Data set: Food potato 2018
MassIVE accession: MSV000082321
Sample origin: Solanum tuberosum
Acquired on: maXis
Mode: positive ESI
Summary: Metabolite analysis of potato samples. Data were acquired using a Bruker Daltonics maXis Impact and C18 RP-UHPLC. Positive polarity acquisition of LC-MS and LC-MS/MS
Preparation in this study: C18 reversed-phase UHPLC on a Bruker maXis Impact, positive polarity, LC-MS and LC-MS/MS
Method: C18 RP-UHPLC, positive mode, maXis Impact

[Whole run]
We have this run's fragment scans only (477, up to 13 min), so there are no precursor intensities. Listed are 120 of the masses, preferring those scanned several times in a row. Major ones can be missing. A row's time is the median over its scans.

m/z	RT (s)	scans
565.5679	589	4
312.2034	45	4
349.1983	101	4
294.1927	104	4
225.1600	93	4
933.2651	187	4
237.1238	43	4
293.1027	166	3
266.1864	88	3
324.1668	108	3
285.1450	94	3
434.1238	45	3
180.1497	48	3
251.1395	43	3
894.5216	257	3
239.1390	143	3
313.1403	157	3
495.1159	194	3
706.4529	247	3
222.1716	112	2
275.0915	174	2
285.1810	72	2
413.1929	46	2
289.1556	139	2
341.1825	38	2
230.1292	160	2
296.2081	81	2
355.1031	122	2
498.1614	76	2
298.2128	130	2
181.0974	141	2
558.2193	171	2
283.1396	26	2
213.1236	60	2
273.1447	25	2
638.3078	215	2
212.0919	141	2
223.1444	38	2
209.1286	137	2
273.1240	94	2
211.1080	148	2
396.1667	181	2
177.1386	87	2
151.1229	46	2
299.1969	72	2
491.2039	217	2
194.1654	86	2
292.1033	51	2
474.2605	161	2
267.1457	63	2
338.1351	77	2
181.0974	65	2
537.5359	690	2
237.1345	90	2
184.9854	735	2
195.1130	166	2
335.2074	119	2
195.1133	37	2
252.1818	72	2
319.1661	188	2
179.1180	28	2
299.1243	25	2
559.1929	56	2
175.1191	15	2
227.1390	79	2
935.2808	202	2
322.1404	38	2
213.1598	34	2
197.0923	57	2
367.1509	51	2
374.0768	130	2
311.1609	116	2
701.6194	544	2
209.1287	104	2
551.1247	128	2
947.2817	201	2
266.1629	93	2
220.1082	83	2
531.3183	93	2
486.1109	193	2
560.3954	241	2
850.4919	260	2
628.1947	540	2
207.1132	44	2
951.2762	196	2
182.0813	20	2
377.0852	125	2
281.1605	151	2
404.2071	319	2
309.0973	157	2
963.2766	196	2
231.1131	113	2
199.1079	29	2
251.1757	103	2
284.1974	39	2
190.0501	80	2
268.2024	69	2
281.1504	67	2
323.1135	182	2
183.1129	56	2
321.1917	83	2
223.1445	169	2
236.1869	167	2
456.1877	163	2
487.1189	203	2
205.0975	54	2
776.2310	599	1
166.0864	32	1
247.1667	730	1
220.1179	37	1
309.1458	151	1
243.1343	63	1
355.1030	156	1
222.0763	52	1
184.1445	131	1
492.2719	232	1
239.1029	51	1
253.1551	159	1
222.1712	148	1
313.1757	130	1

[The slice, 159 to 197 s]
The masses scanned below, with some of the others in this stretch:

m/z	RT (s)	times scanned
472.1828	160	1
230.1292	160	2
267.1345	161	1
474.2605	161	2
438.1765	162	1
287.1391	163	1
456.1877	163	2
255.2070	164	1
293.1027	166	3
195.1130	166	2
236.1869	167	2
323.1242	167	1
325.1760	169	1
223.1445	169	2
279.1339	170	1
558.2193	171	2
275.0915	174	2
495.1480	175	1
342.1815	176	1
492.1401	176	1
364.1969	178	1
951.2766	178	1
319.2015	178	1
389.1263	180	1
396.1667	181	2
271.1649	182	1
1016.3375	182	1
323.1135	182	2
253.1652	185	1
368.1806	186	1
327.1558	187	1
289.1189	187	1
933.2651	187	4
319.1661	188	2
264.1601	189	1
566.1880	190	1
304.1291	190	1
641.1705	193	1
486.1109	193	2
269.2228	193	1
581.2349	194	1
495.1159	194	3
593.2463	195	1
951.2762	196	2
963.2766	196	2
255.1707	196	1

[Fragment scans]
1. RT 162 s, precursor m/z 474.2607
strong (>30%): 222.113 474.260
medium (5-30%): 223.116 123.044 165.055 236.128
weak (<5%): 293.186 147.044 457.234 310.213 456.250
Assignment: [M+H]+ of C25H35N3O6, probably Di-dihydrocaffeoyl spermidine, O=C(CCc1ccc(O)c(O)c1)NCCCCNCCCNC(=O)CCc1ccc(O)c(O)c1. Confidence 0.80. Class: Phenols.
Peak formulas, by exact mass:
- 123.044 C7H7O2+
- 165.055 C9H9O3+
- 222.113 C12H16NO3+
- 236.128 C13H18NO3+
- 293.186 C16H25N2O3+
- 474.260 C25H36N3O6+ (precursor)
Structure candidates for C25H35N3O6 [M+H]+, most likely first:
- Di-dihydrocaffeoyl spermidine, O=C(CCc1ccc(O)c(O)c1)NCCCCNCCCNC(=O)CCc1ccc(O)c(O)c1: 80%
- NCCCCN(CCCNC(=O)CCc1ccc(O)c(O)c1)C(=O)CCc1ccc(O)c(O)c1: 6%
- NCCCNCCCCN(C(=O)CCc1ccc(O)c(O)c1)C(=O)CCc1ccc(O)c(O)c1: 3%
- NCCCN(CCCCNC(=O)CCc1ccc(O)c(O)c1)C(=O)CCc1ccc(O)c(O)c1: 3%
- none of these: 8%

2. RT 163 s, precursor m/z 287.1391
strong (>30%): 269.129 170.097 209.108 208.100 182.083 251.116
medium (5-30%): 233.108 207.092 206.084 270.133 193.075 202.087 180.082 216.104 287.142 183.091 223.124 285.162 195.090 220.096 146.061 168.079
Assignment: Likely formula C16H18N2O3 ([M+H]+, ion C16H19N2O3+). Confidence 0.94. Class: Harmala alkaloids.
Peak formulas, by exact mass:
- 170.097 C12H12N+
- 182.083 C12H10N2+•
- 183.091 C12H11N2+
- 193.075 C13H9N2+
- 202.087 C12H12NO2+
- 206.084 C14H10N2+•
- 207.092 C14H11N2+
- 208.100 C14H12N2+•
- 209.108 C14H13N2+
- 220.096 C12H14NO3+
- 223.124 C15H15N2+
- 233.108 C16H13N2+
- 251.116 C16H15N2O+
- 269.129 C16H17N2O2+
- 287.142 C16H19N2O3+ (precursor)
Structure candidates for C16H18N2O3 [M+H]+, most likely first:
- 5-(9H-pyrido[3,4-b]indol-1-yl)pentane-1,2,5-triol, OCC(O)CCC(O)c1nccc2c1[nH]c1ccccc12 (in silico): 7%
- CC(C(O)CO)C(O)c1nccc2c1[nH]c1ccccc12 (in silico): 5%
- OCC(O)C(O)CCc1nccc2c1[nH]c1ccccc12 (in silico): 3%
- none of these: 85%

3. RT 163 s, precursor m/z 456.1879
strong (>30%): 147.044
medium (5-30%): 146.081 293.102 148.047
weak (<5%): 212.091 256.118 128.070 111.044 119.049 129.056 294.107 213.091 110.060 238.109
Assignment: Likely formula C21H29NO10 ([M+H]+, ion C21H30NO10+). Confidence 0.75.
Peak formulas, by exact mass:
- 146.081 C6H12NO3+
- 147.044 C9H7O2+
- 293.102 C15H17O6+

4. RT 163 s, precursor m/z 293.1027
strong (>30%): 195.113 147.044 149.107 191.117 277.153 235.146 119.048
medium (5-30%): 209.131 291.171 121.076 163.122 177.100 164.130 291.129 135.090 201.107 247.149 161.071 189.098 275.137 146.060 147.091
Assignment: Tentative composition C15H17O6+. Some main peaks are unassigned, so the spectrum may be mixed.

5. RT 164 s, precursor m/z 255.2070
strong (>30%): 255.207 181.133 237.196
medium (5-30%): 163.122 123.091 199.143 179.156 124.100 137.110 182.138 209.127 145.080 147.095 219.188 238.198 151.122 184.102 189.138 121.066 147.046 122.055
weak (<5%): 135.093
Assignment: Formula candidates: C14H27N2O2+ 0.91. Under C14H27N2O2+: peaks explained: 237.196 C14H25N2O+, 199.143 C10H19N2O2+, 189.138 C12H17N2+, 181.133 C10H17N2O+, 151.122 C9H15N2+, 123.091 C7H11N2+, 121.066 C8H9O+. Mass differences fit H2O to 237.196, C4H8 to 199.143.

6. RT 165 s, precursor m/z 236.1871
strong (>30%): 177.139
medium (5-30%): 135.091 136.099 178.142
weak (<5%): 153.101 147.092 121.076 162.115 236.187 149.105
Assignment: Likely formula C12H21N5 ([M+H]+, ion C12H22N5+). Confidence 0.98.
Peak formulas, by exact mass:
- 135.091 C8H11N2+
- 136.099 C8H12N2+•
- 147.092 C9H11N2+
- 177.139 C11H17N2+
- 236.187 C12H22N5+ (precursor)

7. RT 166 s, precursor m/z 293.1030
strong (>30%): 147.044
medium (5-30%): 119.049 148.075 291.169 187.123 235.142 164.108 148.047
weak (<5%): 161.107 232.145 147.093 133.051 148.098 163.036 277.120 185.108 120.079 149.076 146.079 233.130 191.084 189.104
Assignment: Tentative composition C15H17O6+. Confidence 0.65.
Peak formulas, by exact mass:
- 119.049 C8H7O+
- 147.044 C9H7O2+

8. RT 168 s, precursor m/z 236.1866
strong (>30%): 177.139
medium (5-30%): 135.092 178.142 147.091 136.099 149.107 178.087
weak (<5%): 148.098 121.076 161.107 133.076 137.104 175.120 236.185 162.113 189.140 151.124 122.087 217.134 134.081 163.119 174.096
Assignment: Formula candidates: C12H22N5+ 0.13. Low-mass fragments fit 149.107 C9H13N2+.

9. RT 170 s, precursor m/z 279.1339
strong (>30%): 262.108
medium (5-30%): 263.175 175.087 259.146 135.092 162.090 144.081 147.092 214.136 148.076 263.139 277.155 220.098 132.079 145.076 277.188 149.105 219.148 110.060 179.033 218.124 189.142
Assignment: Level 4: C14H18N2O4 | [M+H]+.
Peak formulas, by exact mass:
- 110.060 C6H8NO+
- 135.092 C8H11N2+
- 144.081 C10H10N+
- 145.076 C9H9N2+
- 147.092 C9H11N2+
- 148.076 C9H10NO+
- 162.090 C10H12NO+
- 175.087 C10H11N2O+
- 179.033 C9H7O4+
- 262.108 C14H16NO4+

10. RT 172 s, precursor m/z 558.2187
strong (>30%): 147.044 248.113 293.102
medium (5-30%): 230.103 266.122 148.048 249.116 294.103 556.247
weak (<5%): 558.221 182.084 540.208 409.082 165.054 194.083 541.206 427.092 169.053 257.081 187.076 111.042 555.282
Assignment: Likely formula C25H35NO13 ([M+H]+, ion C25H36NO13+). Confidence 0.93.
Peak formulas, by exact mass:
- 147.044 C9H7O2+
- 230.103 C10H16NO5+
- 248.113 C10H18NO6+
- 266.122 C10H20NO7+
- 293.102 C15H17O6+
- 558.221 C25H36NO13+ (precursor)

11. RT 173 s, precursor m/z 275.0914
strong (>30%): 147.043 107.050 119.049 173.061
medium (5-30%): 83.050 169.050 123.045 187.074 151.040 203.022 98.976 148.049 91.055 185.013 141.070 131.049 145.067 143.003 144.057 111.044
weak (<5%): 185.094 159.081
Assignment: The ion is C15H15O5+. Confidence 0.99.
Peak formulas, by exact mass:
- 83.050 C5H7O+
- 91.055 C7H7+
- 107.050 C7H7O+
- 111.044 C6H7O2+
- 119.049 C8H7O+
- 123.045 C7H7O2+
- 131.049 C9H7O+
- 141.070 C11H9+
- 147.043 C9H7O2+
- 151.040 C8H7O3+
- 159.081 C11H11O+
- 169.050 C8H9O4+
- 173.061 C11H9O2+

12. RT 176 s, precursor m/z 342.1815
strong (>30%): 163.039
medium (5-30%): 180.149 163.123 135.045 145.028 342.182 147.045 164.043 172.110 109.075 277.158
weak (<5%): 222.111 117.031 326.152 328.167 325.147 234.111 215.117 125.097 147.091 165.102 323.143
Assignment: Tentative composition C19H24N3O3+. Confidence 0.59.
Peak formulas, by exact mass:
- 109.075 C6H9N2+
- 135.045 C8H7O2+
- 145.028 C9H5O2+
- 147.045 C9H7O2+
- 163.039 C9H7O3+
- 163.123 C10H15N2+
- 180.149 C10H18N3+

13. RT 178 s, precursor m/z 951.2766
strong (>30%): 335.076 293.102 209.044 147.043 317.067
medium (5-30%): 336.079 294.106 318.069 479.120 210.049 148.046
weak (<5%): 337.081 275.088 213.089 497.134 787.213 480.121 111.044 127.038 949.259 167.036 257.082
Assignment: Tentative composition C43H51O24+. Confidence 0.51.
Peak formulas, by exact mass:
- 147.043 C9H7O2+
- 209.044 C10H9O5+
- 293.102 C15H17O6+
- 317.067 C16H13O7+
- 335.076 C16H15O8+
- 479.120 C22H23O12+

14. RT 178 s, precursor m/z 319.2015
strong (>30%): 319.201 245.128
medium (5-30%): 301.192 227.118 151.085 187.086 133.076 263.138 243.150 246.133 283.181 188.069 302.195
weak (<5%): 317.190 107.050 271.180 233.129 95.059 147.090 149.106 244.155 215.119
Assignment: Likely formula C18H26N2O3 ([M+H]+, ion C18H27N2O3+). Confidence 0.95.
Peak formulas, by exact mass:
- 95.059 C5H7N2+
- 133.076 C8H9N2+
- 187.086 C11H11N2O+
- 215.119 C13H15N2O+
- 233.129 C13H17N2O2+
- 243.150 C15H19N2O+
- 245.128 C14H17N2O2+
- 263.138 C14H19N2O3+
- 271.180 C17H23N2O+
- 283.181 C18H23N2O+
- 301.192 C18H25N2O2+
- 319.201 C18H27N2O3+ (precursor)

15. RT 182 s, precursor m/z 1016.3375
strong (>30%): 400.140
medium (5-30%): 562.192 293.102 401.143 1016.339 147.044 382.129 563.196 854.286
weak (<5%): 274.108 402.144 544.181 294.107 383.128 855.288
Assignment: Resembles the [M]+ spectrum of a known compound (COc1cc(-c2[o+]c3cccc(OC4OC(CO)C(O)C(O)C4O)c3cc2OC2OC(COC3OC(C)C(OC(=O)C=Cc4ccc(O)cc4)C(O)C3O)C(O)C(O)C2O)cc(O)c1O, m/z 917.2710); the precursor differs by +C5H9NO. That gives C48H58NO23+. The formula is firmer than the structure.
Peak formulas, by exact mass:
- 147.044 C9H7O2+
- 293.102 C15H17O6+
- 400.140 C21H22NO7+
- 562.192 C27H32NO12+
- 854.286 C42H48NO18+
- 1016.339 C48H58NO23+ (precursor)

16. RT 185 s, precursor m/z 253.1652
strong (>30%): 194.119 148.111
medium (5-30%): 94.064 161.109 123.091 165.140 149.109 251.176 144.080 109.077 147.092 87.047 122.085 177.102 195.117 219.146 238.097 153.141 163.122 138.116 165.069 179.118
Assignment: Low-mass fragments fit 148.111 C10H14N+, 147.092 C9H11N2+, 123.091 C7H11N2+, 109.077 C6H9N2+, 94.064 C6H8N+.

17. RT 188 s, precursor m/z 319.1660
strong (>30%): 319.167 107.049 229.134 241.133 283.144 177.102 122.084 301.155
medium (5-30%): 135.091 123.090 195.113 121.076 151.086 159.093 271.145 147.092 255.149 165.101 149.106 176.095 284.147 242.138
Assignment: Likely formula C17H22N2O4 ([M+H]+, ion C17H23N2O4+). Confidence 0.98.
Peak formulas, by exact mass:
- 107.049 C7H7O+
- 121.076 C7H9N2+
- 122.084 C7H10N2+•
- 135.091 C8H11N2+
- 147.092 C9H11N2+
- 151.086 C8H11N2O+
- 165.101 C9H13N2O+
- 176.095 C10H12N2O+•
- 177.102 C10H13N2O+
- 195.113 C10H15N2O2+
- 229.134 C14H17N2O+
- 241.133 C15H17N2O+
- 255.149 C16H19N2O+
- 271.145 C16H19N2O2+
- 283.144 C17H19N2O2+
- 301.155 C17H21N2O3+
- 319.167 C17H23N2O4+ (precursor)

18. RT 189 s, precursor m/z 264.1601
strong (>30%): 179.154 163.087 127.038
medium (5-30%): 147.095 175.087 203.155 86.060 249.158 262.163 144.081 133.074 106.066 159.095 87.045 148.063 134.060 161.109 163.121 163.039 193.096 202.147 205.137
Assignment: Tentative composition C15H22NO3+. Some main peaks are unassigned, so the spectrum may be mixed.

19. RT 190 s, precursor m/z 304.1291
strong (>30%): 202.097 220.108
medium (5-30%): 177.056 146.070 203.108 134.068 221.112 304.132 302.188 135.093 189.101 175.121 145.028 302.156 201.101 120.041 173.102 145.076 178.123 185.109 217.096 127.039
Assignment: Tentative composition C15H18N3O4+. Confidence 0.59.
Peak formulas, by exact mass:
- 127.039 C6H7O3+
- 145.028 C9H5O2+
- 145.076 C9H9N2+
- 146.070 C8H8N3+
- 178.123 C11H16NO+
- 201.101 C12H13N2O+
- 202.097 C11H12N3O+
- 203.108 C13H15O2+
- 217.096 C12H13N2O2+
- 220.108 C11H14N3O2+
- 304.132 C15H18N3O4+ (precursor)

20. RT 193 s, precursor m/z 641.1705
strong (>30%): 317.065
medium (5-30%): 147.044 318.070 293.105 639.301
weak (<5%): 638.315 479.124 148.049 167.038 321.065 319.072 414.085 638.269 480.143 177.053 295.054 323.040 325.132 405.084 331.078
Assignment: The ion is C28H33O17+. Confidence 1.00. Class: Flavonoids.
Peak formulas, by exact mass:
- 147.044 C9H7O2+
- 317.065 C16H13O7+

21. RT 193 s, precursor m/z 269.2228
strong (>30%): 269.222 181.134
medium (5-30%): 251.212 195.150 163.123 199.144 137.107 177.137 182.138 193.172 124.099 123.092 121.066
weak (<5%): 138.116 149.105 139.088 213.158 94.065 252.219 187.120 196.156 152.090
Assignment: Tentative composition C15H29N2O2+. Confidence 0.82.
Peak formulas, by exact mass:
- 94.065 C6H8N+
- 121.066 C8H9O+
- 123.092 C7H11N2+
- 137.107 C8H13N2+
- 181.134 C10H17N2O+
- 195.150 C11H19N2O+
- 199.144 C10H19N2O2+
- 213.158 C11H21N2O2+
- 251.212 C15H27N2O+
- 269.222 C15H29N2O2+ (precursor)

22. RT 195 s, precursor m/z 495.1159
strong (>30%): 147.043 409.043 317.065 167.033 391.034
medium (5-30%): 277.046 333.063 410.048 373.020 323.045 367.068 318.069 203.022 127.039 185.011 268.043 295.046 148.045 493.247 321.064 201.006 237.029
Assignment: Likely calcium adduct ion: CaC13H30N3O12Cl+. Confidence 0.51.

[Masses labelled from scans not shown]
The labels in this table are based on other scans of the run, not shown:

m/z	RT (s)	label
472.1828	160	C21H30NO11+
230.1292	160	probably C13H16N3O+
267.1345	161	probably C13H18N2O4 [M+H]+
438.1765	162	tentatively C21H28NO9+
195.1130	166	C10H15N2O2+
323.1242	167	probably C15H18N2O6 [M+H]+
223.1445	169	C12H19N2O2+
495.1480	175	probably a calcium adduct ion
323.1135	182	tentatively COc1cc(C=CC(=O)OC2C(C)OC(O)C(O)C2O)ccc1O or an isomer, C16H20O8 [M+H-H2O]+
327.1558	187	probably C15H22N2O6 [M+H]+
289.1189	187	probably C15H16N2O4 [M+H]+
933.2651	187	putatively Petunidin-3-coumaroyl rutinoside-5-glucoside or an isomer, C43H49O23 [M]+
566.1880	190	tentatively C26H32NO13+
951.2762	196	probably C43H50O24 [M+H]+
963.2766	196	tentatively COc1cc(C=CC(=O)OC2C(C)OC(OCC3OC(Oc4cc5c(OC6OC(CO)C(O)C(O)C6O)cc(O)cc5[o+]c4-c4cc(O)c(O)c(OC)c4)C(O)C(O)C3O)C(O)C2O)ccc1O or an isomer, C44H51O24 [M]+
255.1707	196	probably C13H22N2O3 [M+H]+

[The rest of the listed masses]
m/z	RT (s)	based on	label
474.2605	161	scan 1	likely Di-dihydrocaffeoyl spermidine, C25H35N3O6 [M+H]+
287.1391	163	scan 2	probably C16H18N2O3 [M+H]+
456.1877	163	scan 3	probably C21H29NO10 [M+H]+
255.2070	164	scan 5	unlabelled
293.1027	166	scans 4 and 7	tentatively C15H17O6+ (the spectrum may be mixed)
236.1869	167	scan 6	probably C12H21N5 [M+H]+
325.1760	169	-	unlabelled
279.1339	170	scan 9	probably C14H18N2O4 [M+H]+
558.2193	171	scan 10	probably C25H35NO13 [M+H]+
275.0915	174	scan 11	C15H15O5+
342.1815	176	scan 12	tentatively C19H24N3O3+
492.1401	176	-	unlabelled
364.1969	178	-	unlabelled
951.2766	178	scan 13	tentatively C43H51O24+
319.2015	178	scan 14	probably C18H26N2O3 [M+H]+
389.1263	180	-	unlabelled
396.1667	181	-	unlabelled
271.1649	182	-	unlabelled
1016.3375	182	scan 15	C48H58NO23+
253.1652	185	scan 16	unlabelled
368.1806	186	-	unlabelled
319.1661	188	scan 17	probably C17H22N2O4 [M+H]+
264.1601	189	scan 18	tentatively C15H22NO3+ (the spectrum may be mixed)
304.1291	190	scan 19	tentatively C15H18N3O4+
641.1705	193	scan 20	C28H33O17+
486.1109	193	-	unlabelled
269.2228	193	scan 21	tentatively C15H29N2O2+
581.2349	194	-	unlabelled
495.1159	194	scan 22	probably a calcium adduct ion
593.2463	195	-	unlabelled